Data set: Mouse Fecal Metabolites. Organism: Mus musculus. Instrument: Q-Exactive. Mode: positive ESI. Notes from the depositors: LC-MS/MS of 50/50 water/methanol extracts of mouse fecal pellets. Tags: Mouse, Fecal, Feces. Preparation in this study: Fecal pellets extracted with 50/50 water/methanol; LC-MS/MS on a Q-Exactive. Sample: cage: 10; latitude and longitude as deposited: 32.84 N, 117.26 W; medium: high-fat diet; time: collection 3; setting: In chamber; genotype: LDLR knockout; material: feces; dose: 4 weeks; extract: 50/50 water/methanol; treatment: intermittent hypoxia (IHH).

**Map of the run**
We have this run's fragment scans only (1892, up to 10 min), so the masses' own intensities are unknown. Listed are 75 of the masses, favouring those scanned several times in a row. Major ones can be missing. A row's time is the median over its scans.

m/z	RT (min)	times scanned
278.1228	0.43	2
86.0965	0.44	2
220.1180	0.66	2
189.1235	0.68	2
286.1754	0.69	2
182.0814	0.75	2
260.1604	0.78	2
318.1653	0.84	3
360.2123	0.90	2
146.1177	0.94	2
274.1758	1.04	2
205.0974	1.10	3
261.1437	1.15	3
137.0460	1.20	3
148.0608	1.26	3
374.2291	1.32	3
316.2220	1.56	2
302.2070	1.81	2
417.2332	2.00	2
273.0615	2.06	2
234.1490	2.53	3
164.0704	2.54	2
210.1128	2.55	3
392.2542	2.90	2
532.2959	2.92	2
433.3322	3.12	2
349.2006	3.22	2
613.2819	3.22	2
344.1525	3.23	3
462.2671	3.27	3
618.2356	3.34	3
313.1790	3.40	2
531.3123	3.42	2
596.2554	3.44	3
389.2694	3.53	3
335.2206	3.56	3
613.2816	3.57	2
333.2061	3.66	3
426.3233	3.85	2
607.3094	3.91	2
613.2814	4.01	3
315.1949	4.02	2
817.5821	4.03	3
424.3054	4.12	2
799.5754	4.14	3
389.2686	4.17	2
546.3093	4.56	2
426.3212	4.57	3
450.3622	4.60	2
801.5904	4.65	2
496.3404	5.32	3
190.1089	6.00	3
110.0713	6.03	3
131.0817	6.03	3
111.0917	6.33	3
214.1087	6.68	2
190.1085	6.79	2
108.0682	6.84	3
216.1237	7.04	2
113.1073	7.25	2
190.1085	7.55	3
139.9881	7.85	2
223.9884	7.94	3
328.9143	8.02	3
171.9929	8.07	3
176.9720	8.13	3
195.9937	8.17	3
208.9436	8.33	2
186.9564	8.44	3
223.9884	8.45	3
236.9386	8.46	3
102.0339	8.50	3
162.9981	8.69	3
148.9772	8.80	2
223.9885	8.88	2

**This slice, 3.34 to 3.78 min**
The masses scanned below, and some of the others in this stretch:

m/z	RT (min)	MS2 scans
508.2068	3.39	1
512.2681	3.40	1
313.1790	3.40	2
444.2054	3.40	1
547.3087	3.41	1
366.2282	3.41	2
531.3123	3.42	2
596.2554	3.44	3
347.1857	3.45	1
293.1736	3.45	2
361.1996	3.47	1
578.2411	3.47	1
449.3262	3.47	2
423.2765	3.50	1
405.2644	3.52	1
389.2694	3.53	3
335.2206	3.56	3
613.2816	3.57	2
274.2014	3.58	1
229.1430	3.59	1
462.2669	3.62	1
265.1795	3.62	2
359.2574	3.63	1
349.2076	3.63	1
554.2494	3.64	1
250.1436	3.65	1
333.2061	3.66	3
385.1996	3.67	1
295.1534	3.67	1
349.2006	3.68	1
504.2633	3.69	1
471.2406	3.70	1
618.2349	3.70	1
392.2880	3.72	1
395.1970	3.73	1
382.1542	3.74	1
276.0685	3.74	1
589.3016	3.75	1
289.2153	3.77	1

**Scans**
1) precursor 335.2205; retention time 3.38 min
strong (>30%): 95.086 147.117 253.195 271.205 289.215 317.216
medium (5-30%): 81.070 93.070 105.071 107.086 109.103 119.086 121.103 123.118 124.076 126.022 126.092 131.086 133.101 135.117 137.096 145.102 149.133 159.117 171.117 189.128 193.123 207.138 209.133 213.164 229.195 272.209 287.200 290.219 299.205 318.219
C20H31O4+; most likely C20H30O4 as [M+H]+. No structure assigned. Estimated probability 0.82.
Structure candidates for C20H30O4 [M+H]+, most likely first:
Agathic acid, C=C1CCC2C(C)(C(=O)O)CCCC2(C)C1CCC(C)=CC(=O)O, p=0.08
C=CC1(C)CC(O)C2(CCC3C(C)(C(=O)O)CCCC3(C)C2=O)C1, p=0.06
CC12CCC3C(CCC4C(C)(C(=O)O)CCCC34C)(C1)OC(=O)C2, p=0.04
CC12CCC3(O)C(CCC4C(C)(C(=O)O)CCCC43C)(CC1=O)C2, p=0.04
CC1(C(=O)O)CCCC2(C)C3CCC4(CO)CC3(CCC12)CC4=O, p=0.03
something else, p=0.75
Fragment ions:
289.215 C19H29O2+ loss of CH2O2
287.200 C19H27O2+ loss of CH4O2
271.205 C19H27O+ loss of CH2O2 + H2O
253.195 C19H25+
229.195 C17H25+
213.164 C16H21+
207.138 C13H19O2+
193.123 C12H17O2+
189.128 C13H17O+
171.117 C13H15+
159.117 C12H15+
149.133 C11H17+
147.117 C11H15+
145.102 C11H13+
137.096 C9H13O+
135.117 C10H15+
133.101 C10H13+
131.086 C10H11+
119.086 C9H11+
107.086 C8H11+
95.086 C7H11+
93.070 C7H9+
81.070 C6H9+

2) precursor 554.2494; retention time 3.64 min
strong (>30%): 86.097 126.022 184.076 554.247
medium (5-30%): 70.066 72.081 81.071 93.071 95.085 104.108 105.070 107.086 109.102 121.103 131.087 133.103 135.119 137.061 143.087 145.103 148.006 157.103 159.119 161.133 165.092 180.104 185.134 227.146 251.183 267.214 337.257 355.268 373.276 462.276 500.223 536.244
By mass alone: 165.092 C10H13O2+, 161.133 C12H17+, 107.086 C8H11+, 105.070 C8H9+, 104.108 C5H14NO+, 95.085 C7H11+, 93.071 C7H9+, 86.097 C5H12N+, 81.071 C6H9+, 72.081 C4H10N+, 70.066 C4H8N+.

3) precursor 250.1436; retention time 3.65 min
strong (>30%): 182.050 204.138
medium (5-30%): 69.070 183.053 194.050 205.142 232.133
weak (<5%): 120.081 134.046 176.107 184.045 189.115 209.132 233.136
Composition C14H20NO3+; not identified further.

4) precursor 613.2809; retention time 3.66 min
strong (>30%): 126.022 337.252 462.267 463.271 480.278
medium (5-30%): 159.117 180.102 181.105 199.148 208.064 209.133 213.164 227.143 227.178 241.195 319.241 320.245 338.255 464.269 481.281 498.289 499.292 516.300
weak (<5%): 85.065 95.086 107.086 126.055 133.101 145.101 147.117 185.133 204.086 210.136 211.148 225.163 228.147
[M+NH4]+ of C26H45NO10S2; a weak lead is 3-Sulfocholyltaurine, CC(CCC(=O)NCCS(=O)(=O)O)C1CCC2C3C(O)CC4CC(OS(=O)(=O)O)CCC4(C)C3CC(O)C12C or something close to it. Estimated probability 0.52. Likely class: Steroids and steroid derivatives.
Structure candidates for C26H45NO10S2 [M+NH4]+, most likely first:
3-Sulfocholyltaurine, CC(CCC(=O)NCCS(=O)(=O)O)C1CCC2C3C(O)CC4CC(OS(=O)(=O)O)CCC4(C)C3CC(O)C12C, p=0.28
CC(CCC(=O)NCCS(=O)(=O)O)C1CCC2C3C(OS(=O)(=O)O)CC4CC(O)CCC4(C)C3CC(O)C12C, p=0.14
CC(CCC(=O)NCCS(=O)(=O)O)C1CCC2C3C(O)CC4CC(O)CCC4(C)C3CC(OS(=O)(=O)O)C12C (in silico), p=0.03
something else, p=0.55
Fragment ions:
516.300 C26H46NO7S+ loss of H3NO3S
498.289 C23H48NO6S2+
462.267 C22H40NO9+
241.195 C18H25+
227.178 C17H23+
227.143 C16H19O+
213.164 C16H21+
211.148 C16H19+
208.064 C7H14NO4S+
199.148 C15H19+
185.133 C14H17+
180.102 C10H14NO2+
159.117 C12H15+
145.101 C11H13+
126.055 C6H8NO2+
126.022 C2H8NO3S+
107.086 C8H11+

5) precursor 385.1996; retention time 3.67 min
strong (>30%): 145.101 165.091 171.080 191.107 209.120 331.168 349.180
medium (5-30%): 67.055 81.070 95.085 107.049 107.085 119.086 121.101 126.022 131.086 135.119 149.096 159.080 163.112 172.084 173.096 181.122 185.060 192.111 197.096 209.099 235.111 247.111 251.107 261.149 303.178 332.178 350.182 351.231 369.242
Ion formula probably C23H29O5+. Estimated probability 0.90.
Fragment ions:
349.180 C23H25O3+ loss of 2 H2O
332.178 C23H24O2+•
331.168 C23H23O2+ loss of 3 H2O
261.149 C16H21O3+
251.107 C17H15O2+
235.111 C17H15O+
197.096 C14H13O+
191.107 C12H15O2+
185.060 C12H9O2+
181.122 C11H17O2+
173.096 C12H13O+
171.080 C12H11O+
165.091 C10H13O2+
163.112 C11H15O+
159.080 C11H11O+
149.096 C10H13O+
145.101 C11H13+
131.086 C10H11+
121.101 C9H13+
119.086 C9H11+
107.085 C8H11+
107.049 C7H7O+
95.085 C7H11+
81.070 C6H9+
67.055 C5H7+

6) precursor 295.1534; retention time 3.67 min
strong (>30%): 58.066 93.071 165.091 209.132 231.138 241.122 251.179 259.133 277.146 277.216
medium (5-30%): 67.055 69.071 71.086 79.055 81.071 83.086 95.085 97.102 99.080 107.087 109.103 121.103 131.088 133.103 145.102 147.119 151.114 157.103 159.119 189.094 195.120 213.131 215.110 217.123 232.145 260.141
C16H23O5+; most likely C16H22O5 as [M+H]+. No structure assigned. Estimated probability 0.82.
Fragment ions:
260.141 C16H20O3+•
259.133 C16H19O3+ loss of 2 H2O
241.122 C16H17O2+ loss of 3 H2O
232.145 C15H20O2+•
231.138 C15H19O2+ loss of CH2O2 + H2O
217.123 C14H17O2+ loss of C2H6O3
165.091 C10H13O2+
145.102 C11H13+
99.080 C6H11O+
97.102 C7H13+
95.085 C7H11+
93.071 C7H9+
83.086 C6H11+
81.071 C6H9+
79.055 C6H7+
71.086 C5H11+
69.071 C5H9+
67.055 C5H7+

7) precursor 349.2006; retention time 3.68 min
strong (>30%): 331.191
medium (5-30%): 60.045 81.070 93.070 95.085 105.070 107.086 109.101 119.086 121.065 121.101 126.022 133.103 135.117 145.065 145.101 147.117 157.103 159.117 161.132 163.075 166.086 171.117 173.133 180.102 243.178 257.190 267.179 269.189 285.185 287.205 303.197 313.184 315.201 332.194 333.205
C20H29O5+; most likely C20H28O5 as [M+H]+. No structure assigned. Estimated probability 0.89.
Fragment ions:
331.191 C20H27O4+ loss of H2O
303.197 C19H27O3+ loss of CH2O2
285.185 C19H25O2+ loss of CH2O2 + H2O
269.189 C19H25O+ loss of CH4O4
257.190 C18H25O+ loss of C2H4O4
173.133 C13H17+
171.117 C13H15+
163.075 C10H11O2+
161.132 C12H17+
159.117 C12H15+
147.117 C11H15+
145.101 C11H13+
145.065 C10H9O+
135.117 C10H15+
121.101 C9H13+
121.065 C8H9O+
119.086 C9H11+
109.101 C8H13+
107.086 C8H11+
105.070 C8H9+
95.085 C7H11+
93.070 C7H9+
81.070 C6H9+

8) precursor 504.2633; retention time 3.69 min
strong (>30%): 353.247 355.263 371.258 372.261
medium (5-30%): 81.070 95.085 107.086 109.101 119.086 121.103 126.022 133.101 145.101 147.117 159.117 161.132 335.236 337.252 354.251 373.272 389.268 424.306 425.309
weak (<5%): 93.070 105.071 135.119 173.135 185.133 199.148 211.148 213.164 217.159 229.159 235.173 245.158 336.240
Composition C24H42NO8S+; not identified further. This scan alone may not settle the call.

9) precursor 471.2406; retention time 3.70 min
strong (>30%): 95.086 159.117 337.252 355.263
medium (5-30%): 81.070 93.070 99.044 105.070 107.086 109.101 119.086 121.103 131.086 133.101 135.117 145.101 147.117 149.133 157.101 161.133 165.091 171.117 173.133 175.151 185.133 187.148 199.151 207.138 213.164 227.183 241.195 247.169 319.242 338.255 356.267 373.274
Ion formula probably C24H39O7S+. Estimated probability 0.74. Likely class: Steroids and steroid derivatives.
Fragment ions:
373.274 C24H37O3+ loss of H2O4S
247.169 C16H23O2+
241.195 C18H25+
227.183 C14H27S+
213.164 C16H21+
207.138 C13H19O2+
199.151 C12H23S+
187.148 C14H19+
185.133 C14H17+
175.151 C10H23S+
173.133 C13H17+
171.117 C13H15+
165.091 C10H13O2+
161.133 C12H17+
159.117 C12H15+
157.101 C12H13+
149.133 C11H17+
147.117 C11H15+
145.101 C11H13+
135.117 C10H15+
133.101 C10H13+
131.086 C10H11+
119.086 C9H11+
109.101 C8H13+
107.086 C8H11+
105.070 C8H9+
99.044 C5H7O2+
95.086 C7H11+
93.070 C7H9+
81.070 C6H9+

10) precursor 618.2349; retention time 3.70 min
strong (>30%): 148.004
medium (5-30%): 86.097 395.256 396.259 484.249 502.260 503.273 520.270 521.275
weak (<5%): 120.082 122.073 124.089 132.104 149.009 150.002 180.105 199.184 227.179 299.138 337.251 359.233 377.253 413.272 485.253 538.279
[M+Na]+ of C26H45NO10S2; a weak lead is 3-Sulfocholyltaurine, CC(CCC(=O)NCCS(=O)(=O)O)C1CCC2C3C(O)CC4CC(OS(=O)(=O)O)CCC4(C)C3CC(O)C12C or something close to it. Estimated probability 0.51. Likely class: Steroids and steroid derivatives.
Structure candidates for C26H45NO10S2 [M+Na]+, most likely first:
3-Sulfocholyltaurine, CC(CCC(=O)NCCS(=O)(=O)O)C1CCC2C3C(O)CC4CC(OS(=O)(=O)O)CCC4(C)C3CC(O)C12C, p=0.14
CC(CCC(=O)NCCS(=O)(=O)O)C1CCC2C3C(OS(=O)(=O)O)CC4CC(O)CCC4(C)C3CC(O)C12C, p=0.09
CC(CCC(=O)NCCS(=O)(=O)O)C1CCC2C3C(OS(=O)(=O)O)C(O)C4CC(O)CCC4(C)C3CCC12C, p=0.07
something else, p=0.70
Fragment ions:
538.279 C26H45NNaO7S+ loss of SO3
520.270 C26H43NNaO6S+ loss of H2O4S
86.097 C5H12N+

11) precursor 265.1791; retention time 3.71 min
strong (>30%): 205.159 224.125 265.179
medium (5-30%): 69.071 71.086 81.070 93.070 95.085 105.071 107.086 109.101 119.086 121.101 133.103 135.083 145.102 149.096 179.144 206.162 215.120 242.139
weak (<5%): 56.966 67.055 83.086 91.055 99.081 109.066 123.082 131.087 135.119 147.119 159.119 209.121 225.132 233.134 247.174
C16H25O3+; most likely C16H24O3 as [M+H]+. No structure assigned. Estimated probability 0.84.
Fragment ions:
265.179 C16H25O3+ precursor
205.159 C14H21O+ loss of C2H4O2
179.144 C12H19O+ loss of C4H6O2
149.096 C10H13O+
145.102 C11H13+
121.101 C9H13+
119.086 C9H11+
109.101 C8H13+
109.066 C7H9O+
107.086 C8H11+
105.071 C8H9+
99.081 C6H11O+
95.085 C7H11+
93.070 C7H9+
91.055 C7H7+
83.086 C6H11+
81.070 C6H9+
71.086 C5H11+
69.071 C5H9+
67.055 C5H7+

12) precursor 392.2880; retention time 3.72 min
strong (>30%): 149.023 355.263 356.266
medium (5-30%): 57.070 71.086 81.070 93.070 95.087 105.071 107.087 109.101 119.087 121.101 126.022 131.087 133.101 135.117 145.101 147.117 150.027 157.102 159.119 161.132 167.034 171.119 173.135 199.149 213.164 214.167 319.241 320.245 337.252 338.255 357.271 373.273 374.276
Composition C24H39O4+; not identified further. Estimated probability 0.97. Likely class: Steroids and steroid derivatives. What was isolated is the M+1 isotope of that ion.

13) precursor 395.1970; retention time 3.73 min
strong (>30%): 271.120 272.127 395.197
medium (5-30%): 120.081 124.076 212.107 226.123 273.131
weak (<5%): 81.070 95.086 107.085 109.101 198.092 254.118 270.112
Ion formula probably C23H27N2O4+. Estimated probability 0.81.
Fragment ions:
395.197 C23H27N2O4+ precursor
272.127 C16H18NO3+
271.120 C16H17NO3+•
270.112 C16H16NO3+
226.123 C15H16NO+
212.107 C14H14NO+
198.092 C13H12NO+
124.076 C7H10NO+
120.081 C8H10N+

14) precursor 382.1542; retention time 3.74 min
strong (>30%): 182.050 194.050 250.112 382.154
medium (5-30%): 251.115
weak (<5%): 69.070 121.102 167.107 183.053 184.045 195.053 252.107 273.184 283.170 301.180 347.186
[M+H]+ of C16H23N5O4S, probably CSc1nc(NCC=C(C)C)c2ncn(C3OC(CO)C(O)C3O)c2n1. Estimated probability 0.74. Likely class: Purine nucleosides.
Structure candidates for C16H23N5O4S [M+H]+, most likely first:
CSc1nc(NCC=C(C)C)c2ncn(C3OC(CO)C(O)C3O)c2n1, p=0.74
something else, p=0.26
Fragment ions:
382.154 C16H24N5O4S+ precursor
250.112 C11H16N5S+
194.050 C7H8N5S+
182.050 C6H8N5S+

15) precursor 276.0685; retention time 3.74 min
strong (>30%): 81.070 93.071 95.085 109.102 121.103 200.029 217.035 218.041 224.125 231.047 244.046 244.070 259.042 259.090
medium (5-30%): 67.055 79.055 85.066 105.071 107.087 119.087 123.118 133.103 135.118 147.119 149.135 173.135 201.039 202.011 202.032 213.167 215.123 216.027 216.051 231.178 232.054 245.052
Composition C14H14NO3S+; not identified further.

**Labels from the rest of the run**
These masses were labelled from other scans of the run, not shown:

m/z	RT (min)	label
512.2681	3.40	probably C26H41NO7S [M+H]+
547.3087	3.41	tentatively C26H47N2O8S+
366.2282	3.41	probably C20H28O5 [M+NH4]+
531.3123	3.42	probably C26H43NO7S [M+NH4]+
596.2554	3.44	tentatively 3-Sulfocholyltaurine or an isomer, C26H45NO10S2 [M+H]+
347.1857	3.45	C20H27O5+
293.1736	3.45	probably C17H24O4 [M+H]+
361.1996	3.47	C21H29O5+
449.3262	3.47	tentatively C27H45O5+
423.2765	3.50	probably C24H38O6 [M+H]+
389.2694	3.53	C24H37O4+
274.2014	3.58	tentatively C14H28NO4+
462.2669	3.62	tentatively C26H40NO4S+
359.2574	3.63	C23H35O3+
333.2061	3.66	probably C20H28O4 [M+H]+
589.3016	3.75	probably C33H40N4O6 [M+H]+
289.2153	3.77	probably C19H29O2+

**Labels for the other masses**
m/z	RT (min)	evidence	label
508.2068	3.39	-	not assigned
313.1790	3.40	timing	probably [M+H-2H2O]+ of the molecule that gives 366.2282 (C20H28O5)
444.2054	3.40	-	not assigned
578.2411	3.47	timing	probably [M+H-H2O]+ of the molecule that gives 596.2554 (tentatively 3-Sulfocholyltaurine or an isomer)
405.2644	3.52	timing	probably [M+H-H2O]+ of the molecule that gives 423.2765 (C24H38O6)
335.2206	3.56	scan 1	probably C20H30O4 [M+H]+
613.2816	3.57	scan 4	tentatively 3-Sulfocholyltaurine or an isomer, C26H45NO10S2 [M+NH4]+
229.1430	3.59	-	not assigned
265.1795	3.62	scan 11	probably C16H24O3 [M+H]+
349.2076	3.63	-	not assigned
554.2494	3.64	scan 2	not assigned
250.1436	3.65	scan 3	probably C14H20NO3+
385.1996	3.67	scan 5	tentatively C23H29O5+
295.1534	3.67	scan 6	probably C16H22O5 [M+H]+
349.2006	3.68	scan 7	probably C20H28O5 [M+H]+
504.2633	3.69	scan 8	probably C24H42NO8S+
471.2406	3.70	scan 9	tentatively C24H39O7S+
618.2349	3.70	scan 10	tentatively 3-Sulfocholyltaurine or an isomer, C26H45NO10S2 [M+Na]+
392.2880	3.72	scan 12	perhaps an isotope peak of C24H39O4+
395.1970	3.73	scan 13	tentatively C23H27N2O4+
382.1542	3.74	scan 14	likely CSc1nc(NCC=C(C)C)c2ncn(C3OC(CO)C(O)C3O)c2n1, C16H23N5O4S [M+H]+
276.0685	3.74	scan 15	probably C14H14NO3S+

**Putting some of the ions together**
- At 3.41 min, 2 masses probably come from one molecule, C20H28O5: 366.2282 [M+NH4]+ and 313.1790 [M+H-2H2O]+.
- At 3.44 min, 2 masses probably come from one molecule, tentatively 3-Sulfocholyltaurine or an isomer (C26H45NO10S2): 596.2554 [M+H]+ and 578.2411 [M+H-H2O]+.
- At 3.50 min, 2 masses probably come from one molecule, C24H38O6: 423.2765 [M+H]+ and 405.2644 [M+H-H2O]+.